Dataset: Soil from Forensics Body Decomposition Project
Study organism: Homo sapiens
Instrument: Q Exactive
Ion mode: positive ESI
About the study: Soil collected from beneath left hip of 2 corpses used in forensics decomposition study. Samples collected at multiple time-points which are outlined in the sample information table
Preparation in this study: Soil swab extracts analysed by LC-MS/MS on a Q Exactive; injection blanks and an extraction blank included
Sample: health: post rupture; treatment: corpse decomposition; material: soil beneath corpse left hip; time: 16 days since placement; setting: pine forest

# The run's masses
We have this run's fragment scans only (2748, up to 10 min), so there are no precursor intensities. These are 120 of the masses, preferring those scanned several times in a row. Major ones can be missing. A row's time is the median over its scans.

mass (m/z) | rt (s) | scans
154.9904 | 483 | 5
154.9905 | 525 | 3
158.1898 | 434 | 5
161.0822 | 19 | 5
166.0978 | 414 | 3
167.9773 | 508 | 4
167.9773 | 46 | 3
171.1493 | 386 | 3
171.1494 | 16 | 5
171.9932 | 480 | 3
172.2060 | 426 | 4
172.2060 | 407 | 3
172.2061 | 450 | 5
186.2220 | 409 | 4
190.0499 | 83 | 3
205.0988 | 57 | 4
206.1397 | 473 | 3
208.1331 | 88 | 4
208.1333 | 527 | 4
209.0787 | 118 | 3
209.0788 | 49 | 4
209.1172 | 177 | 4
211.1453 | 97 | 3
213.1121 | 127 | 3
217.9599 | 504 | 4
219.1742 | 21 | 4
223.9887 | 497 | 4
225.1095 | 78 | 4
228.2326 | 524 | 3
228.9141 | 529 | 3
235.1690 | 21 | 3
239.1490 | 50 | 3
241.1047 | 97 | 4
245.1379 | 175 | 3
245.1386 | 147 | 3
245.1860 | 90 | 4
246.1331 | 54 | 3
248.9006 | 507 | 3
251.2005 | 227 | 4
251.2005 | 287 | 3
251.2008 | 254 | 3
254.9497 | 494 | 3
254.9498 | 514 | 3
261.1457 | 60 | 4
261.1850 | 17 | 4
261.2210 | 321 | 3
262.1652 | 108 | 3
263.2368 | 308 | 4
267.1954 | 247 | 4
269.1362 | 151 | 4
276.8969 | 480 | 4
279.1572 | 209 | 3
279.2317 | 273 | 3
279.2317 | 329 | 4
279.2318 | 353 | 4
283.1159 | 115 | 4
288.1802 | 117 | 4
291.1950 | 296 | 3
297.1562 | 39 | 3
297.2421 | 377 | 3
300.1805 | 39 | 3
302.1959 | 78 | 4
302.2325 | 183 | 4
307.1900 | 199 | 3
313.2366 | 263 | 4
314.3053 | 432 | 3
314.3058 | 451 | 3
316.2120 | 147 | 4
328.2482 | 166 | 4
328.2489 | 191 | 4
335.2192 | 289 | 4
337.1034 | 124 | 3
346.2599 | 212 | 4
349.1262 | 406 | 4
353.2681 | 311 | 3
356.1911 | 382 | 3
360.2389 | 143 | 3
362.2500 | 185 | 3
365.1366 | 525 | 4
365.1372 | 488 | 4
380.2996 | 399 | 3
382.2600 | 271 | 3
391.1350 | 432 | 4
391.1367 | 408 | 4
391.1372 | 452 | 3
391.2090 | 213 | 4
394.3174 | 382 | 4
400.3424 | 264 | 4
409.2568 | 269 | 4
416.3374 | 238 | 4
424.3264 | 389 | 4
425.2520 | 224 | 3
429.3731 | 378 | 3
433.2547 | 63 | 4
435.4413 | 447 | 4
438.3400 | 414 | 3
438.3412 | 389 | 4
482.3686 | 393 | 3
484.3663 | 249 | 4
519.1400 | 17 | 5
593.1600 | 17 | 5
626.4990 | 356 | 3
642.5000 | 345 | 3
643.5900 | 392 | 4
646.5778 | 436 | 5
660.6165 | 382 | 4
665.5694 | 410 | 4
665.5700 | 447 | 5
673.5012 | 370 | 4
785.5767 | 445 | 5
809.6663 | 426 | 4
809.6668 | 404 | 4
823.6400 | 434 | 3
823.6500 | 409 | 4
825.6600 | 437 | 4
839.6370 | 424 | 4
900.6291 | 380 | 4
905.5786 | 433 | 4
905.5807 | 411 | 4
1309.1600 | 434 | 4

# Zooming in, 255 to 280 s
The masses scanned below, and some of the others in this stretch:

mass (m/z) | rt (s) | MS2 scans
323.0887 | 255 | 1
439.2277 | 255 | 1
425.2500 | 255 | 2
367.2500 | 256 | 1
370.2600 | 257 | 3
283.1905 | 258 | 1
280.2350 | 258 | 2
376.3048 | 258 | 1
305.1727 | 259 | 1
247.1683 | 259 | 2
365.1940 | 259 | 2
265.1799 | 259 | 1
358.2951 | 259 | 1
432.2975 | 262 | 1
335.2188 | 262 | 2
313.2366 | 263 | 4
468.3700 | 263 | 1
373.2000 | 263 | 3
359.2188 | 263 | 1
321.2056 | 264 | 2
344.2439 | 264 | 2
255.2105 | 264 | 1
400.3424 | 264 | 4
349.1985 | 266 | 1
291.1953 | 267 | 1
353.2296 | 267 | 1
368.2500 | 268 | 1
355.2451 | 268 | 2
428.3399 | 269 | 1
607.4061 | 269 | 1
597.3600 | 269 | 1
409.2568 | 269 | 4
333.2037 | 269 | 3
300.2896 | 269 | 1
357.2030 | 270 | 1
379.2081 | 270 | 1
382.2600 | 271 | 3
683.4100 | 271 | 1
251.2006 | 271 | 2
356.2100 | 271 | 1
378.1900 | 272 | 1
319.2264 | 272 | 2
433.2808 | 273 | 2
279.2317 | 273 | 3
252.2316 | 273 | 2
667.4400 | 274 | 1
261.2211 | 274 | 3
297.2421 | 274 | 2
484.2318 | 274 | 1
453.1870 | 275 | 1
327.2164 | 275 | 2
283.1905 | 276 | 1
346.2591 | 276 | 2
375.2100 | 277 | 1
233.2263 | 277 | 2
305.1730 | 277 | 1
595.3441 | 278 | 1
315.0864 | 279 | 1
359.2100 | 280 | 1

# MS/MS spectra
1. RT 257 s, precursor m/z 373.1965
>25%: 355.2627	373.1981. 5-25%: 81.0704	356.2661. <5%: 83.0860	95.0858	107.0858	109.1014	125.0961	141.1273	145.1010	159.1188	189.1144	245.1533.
Ion formula probably C20H30NaO5+. A better scan would help confirm this. Estimated probability 0.64.
Fragment ions: 373.1981 precursor | 245.1533 C16H21O2+ | 145.1010 C11H13+ | 141.1273 C9H17O+ | 125.0961 C8H13O+ | 109.1014 C8H13+ | 107.0858 C8H11+ | 95.0858 C7H11+ | 83.0860 C6H11+ | 81.0704 C6H9+

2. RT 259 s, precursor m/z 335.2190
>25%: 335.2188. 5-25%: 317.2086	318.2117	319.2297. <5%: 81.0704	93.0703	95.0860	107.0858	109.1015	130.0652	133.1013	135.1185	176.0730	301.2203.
Likely formula C18H32O4 ([M+Na]+, ion C18H32NaO4+).

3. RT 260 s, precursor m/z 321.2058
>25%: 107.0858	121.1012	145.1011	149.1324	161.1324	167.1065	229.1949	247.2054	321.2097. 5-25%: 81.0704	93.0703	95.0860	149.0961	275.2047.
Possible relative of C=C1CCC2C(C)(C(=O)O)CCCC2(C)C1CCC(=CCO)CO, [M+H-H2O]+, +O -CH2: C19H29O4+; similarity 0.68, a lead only. Formula candidates: C19H29O4+, score 0.87. If right, neutral C19H28O4, [M+H]+. Assuming C19H29O4+: assigned ions: 247.2054 C17H27O+, 229.1949 C17H25+, 167.1065 C10H15O2+, 161.1324 C12H17+, 149.1324 C11H17+, 149.0961 C10H13O+, 145.1011 C11H13+, 107.0858 C8H11+, 95.0860 C7H11+, 93.0703 C7H9+, 81.0704 C6H9+. Precursor loses C2H2O3 to 247.2054.

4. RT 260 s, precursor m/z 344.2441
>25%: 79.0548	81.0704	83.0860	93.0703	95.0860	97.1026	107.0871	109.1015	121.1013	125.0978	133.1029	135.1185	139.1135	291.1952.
Ion formula probably C18H34NO5+. Estimated probability 0.81.
Fragment ions: 291.1952 C18H27O3+ loss of 2 H2O + NH3 | 109.1015 C8H13+ | 95.0860 C7H11+ | 93.0703 C7H9+ | 83.0860 C6H11+ | 81.0704 C6H9+ | 79.0548 C6H7+

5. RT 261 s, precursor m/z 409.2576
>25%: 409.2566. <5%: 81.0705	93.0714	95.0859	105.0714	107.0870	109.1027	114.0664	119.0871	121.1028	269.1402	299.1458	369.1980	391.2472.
Ion formula probably C23H37O6+.

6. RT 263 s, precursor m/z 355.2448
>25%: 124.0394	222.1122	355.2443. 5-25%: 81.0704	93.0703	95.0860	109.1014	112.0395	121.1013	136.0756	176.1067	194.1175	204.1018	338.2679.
Ion formula C18H36NaO5+; adduct and structure open. This ion alone may not settle the call. Some main peaks are unassigned, so the spectrum may be mixed.

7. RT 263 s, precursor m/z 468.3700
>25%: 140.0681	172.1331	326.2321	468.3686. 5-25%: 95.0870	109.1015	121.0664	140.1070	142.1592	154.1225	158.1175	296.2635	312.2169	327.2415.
By mass alone: 172.1331 C9H18NO2+, 158.1175 C8H16NO2+, 154.1225 C9H16NO+, 142.1592 C9H20N+, 140.1070 C8H14NO+, 109.1015 C8H13+.

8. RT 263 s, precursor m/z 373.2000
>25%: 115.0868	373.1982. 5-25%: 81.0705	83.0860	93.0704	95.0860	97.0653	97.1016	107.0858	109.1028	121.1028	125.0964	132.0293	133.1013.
Ion formula probably C20H30NaO5+. This ion alone may not settle the call.

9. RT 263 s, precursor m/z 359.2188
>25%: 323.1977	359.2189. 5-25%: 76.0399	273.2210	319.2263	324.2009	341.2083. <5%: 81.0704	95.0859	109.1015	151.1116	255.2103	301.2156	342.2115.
Ion formula probably C20H32NaO4+. Estimated probability 0.78.
Structure candidates for C20H32O4 [M+Na]+, most likely first: Prostaglandin A1, CCCCCC(O)C=CC1C=CC(=O)C1CCCCCCC(=O)O, p=0.30 | not listed, p=0.70
Fragment ions: 359.2189 precursor | 341.2083 C20H30NaO3+ loss of H2O | 319.2263 C20H31O3+ loss of HNaO | 301.2156 C20H29O2+ | 273.2210 C19H29O+ loss of CH3NaO3 | 255.2103 C19H27+ | 151.1116 C10H15O+ | 109.1015 C8H13+ | 95.0859 C7H11+ | 81.0704 C6H9+

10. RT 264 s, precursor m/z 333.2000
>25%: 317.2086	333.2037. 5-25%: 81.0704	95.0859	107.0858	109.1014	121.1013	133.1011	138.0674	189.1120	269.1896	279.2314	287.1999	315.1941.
By mass alone: 109.1014 C8H13+, 107.0858 C8H11+, 95.0859 C7H11+, 81.0704 C6H9+.

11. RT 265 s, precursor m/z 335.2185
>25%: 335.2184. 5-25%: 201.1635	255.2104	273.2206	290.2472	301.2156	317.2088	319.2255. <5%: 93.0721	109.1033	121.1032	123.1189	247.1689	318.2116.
Ion formula probably C18H32NaO4+. A better scan would help confirm this.

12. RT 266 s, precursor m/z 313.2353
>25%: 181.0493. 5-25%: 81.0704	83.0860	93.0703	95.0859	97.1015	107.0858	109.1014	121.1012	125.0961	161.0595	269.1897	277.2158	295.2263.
Appears at about the same time as scan 2, and the two masses fit one molecule, C18H32O4, as [M+Na]+ there and [M+H]+ here. From this scan alone: Precursor loses H2O to 295.2263, 2 H2O to 277.2158. By mass alone: 109.1014 C8H13+, 107.0858 C8H11+, 97.1015 C7H13+, 95.0859 C7H11+, 93.0703 C7H9+, 83.0860 C6H11+, 81.0704 C6H9+.

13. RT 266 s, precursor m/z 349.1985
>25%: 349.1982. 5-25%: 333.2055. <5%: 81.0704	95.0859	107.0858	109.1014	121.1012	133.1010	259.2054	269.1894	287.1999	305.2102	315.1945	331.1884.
Likely formula C18H30O5 ([M+Na]+, ion C18H30NaO5+).

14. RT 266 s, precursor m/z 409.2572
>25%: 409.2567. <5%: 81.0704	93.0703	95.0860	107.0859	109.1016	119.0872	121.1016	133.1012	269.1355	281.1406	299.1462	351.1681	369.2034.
Ion formula probably C23H37O6+. A better scan would help confirm this.

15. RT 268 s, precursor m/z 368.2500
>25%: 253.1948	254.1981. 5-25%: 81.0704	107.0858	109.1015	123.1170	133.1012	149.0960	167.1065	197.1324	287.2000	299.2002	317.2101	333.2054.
By mass alone: 149.0960 C10H13O+, 123.1170 C9H15+, 109.1015 C8H13+, 107.0858 C8H11+, 81.0704 C6H9+.

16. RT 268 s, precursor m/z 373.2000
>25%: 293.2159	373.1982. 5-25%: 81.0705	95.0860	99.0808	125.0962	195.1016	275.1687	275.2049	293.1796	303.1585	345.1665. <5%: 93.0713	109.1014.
Ion formula probably C20H30NaO5+. A better scan would help confirm this.

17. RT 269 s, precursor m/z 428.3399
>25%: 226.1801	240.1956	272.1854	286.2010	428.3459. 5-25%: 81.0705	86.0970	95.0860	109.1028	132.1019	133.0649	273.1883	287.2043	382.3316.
By mass alone: 132.1019 C6H14NO2+, 95.0860 C7H11+, 86.0970 C5H12N+, 81.0705 C6H9+. Often a marker: 86.0970 (leucine or isoleucine immonium); isomers are possible.

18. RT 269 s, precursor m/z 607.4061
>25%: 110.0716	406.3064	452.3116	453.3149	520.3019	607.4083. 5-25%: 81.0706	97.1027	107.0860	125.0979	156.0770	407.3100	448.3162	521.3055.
By mass alone: 156.0770 C6H10N3O2+, 110.0716 C5H8N3+, 107.0860 C8H11+. Often a marker: 110.0716 (histidine immonium); isomers are possible.

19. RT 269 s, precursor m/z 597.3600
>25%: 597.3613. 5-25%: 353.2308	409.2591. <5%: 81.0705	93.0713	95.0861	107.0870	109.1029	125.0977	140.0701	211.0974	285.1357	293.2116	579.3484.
By mass alone: 95.0861 C7H11+, 81.0705 C6H9+.

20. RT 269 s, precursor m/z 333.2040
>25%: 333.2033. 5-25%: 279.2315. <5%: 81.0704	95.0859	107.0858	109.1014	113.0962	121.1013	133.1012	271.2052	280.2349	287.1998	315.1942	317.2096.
Likely formula C18H30O4 ([M+Na]+, ion C18H30NaO4+). A better scan would help confirm this. Estimated probability 0.86.
Fragment ions: 333.2033 precursor | 315.1942 C18H28NaO3+ loss of H2O | 113.0962 C7H13O+ | 109.1014 C8H13+ | 107.0858 C8H11+ | 95.0859 C7H11+ | 81.0704 C6H9+

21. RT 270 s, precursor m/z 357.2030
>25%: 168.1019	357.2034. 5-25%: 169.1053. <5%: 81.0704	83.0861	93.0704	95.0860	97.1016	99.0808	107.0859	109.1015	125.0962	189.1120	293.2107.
Ion formula probably C20H30NaO4+. A better scan would help confirm this.

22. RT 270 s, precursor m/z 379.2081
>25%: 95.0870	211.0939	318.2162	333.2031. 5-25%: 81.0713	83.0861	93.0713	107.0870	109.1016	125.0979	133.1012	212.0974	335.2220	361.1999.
Precursor loses CH2O2 to 333.2031. By mass alone: 109.1016 C8H13+, 83.0861 C6H11+.

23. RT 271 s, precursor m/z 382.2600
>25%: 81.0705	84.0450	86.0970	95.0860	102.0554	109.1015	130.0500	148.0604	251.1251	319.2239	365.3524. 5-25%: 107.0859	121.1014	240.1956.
Ion formula probably C21H36NO5+. A better scan would help confirm this. Estimated probability 0.72.
Fragment ions: 240.1956 C14H26NO2+ | 148.0604 C5H10NO4+ | 130.0500 C5H8NO3+ | 109.1015 C8H13+ | 107.0859 C8H11+ | 102.0554 C4H8NO2+ | 95.0860 C7H11+ | 86.0970 C5H12N+ | 84.0450 C4H6NO+ | 81.0705 C6H9+

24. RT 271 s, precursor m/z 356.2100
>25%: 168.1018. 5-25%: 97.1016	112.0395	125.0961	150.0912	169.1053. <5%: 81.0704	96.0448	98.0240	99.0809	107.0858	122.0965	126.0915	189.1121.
Formula candidates: C15H34NO6S+, score 0.18. By mass alone: 150.0912 C9H12NO+, 125.0961 C8H13O+, 112.0395 C5H6NO2+, 97.1016 C7H13+.

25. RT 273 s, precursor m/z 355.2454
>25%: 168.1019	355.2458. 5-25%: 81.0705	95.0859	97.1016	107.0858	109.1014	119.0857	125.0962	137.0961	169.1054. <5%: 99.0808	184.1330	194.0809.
Ion formula probably C18H36NaO5+. This ion alone may not settle the call.

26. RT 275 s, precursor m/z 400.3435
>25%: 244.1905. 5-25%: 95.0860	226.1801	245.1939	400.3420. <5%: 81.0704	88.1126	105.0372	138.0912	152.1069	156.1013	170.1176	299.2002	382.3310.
Ion formula probably C23H46NO4+. A better scan would help confirm this. Estimated probability 0.70.
Fragment ions: 400.3420 precursor | 244.1905 C13H26NO3+ | 226.1801 C13H24NO2+ | 138.0912 C8H12NO+ | 95.0860 C7H11+

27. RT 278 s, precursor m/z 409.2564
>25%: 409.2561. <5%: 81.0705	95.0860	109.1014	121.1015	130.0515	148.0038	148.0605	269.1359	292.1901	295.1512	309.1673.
By mass alone: 148.0605 C5H10NO4+, 109.1014 C8H13+, 95.0860 C7H11+, 81.0705 C6H9+.

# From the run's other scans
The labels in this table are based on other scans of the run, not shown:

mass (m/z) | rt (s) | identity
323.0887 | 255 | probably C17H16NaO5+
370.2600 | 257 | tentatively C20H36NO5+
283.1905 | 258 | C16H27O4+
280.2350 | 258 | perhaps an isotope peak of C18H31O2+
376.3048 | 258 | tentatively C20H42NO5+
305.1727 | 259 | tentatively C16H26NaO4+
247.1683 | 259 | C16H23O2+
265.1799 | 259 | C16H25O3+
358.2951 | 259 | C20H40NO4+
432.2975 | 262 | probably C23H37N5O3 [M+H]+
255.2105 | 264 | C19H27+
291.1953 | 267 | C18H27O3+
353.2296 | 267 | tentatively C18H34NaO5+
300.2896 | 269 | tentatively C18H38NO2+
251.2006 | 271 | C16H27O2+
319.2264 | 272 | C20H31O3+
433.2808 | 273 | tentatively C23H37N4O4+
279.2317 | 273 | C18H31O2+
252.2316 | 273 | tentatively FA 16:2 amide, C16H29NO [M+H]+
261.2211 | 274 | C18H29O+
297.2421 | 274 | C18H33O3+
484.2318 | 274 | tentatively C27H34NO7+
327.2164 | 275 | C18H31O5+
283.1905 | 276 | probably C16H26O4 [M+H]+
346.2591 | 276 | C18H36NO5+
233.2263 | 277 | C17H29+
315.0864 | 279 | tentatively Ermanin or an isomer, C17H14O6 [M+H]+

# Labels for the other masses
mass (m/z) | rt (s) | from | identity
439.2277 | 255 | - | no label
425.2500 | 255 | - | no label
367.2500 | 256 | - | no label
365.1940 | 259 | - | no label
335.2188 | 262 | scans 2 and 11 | probably C18H32O4 [M+Na]+
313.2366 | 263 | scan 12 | no label
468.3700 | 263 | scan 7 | no label
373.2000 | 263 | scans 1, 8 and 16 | tentatively C20H30NaO5+
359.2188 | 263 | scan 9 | tentatively C20H32NaO4+
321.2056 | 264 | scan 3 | no label
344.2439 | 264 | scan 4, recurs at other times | tentatively C18H34NO5+ (perhaps background, or a peak's tail)
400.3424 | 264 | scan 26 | tentatively C23H46NO4+
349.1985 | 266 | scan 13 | probably C18H30O5 [M+Na]+
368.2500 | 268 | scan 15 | no label
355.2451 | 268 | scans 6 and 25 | probably C18H36NaO5+ (the spectrum may be mixed)
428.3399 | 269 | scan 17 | no label
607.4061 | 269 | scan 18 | no label
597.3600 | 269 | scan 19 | no label
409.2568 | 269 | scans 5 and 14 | tentatively C23H37O6+
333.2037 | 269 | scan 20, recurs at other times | probably C18H30O4 [M+Na]+ (perhaps background, or a peak's tail)
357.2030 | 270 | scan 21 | tentatively C20H30NaO4+
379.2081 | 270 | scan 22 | no label
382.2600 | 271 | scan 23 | tentatively C21H36NO5+
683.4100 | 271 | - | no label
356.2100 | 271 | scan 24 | no label
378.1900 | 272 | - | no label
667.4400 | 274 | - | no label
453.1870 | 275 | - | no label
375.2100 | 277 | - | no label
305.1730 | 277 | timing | probably [M+Na]+ of the molecule that gives 283.1905 (C16H26O4)
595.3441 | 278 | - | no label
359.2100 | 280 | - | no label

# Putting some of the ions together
- At 276 s, 2 masses probably come from one molecule, C16H26O4: 283.1905 [M+H]+ and 305.1730 [M+Na]+.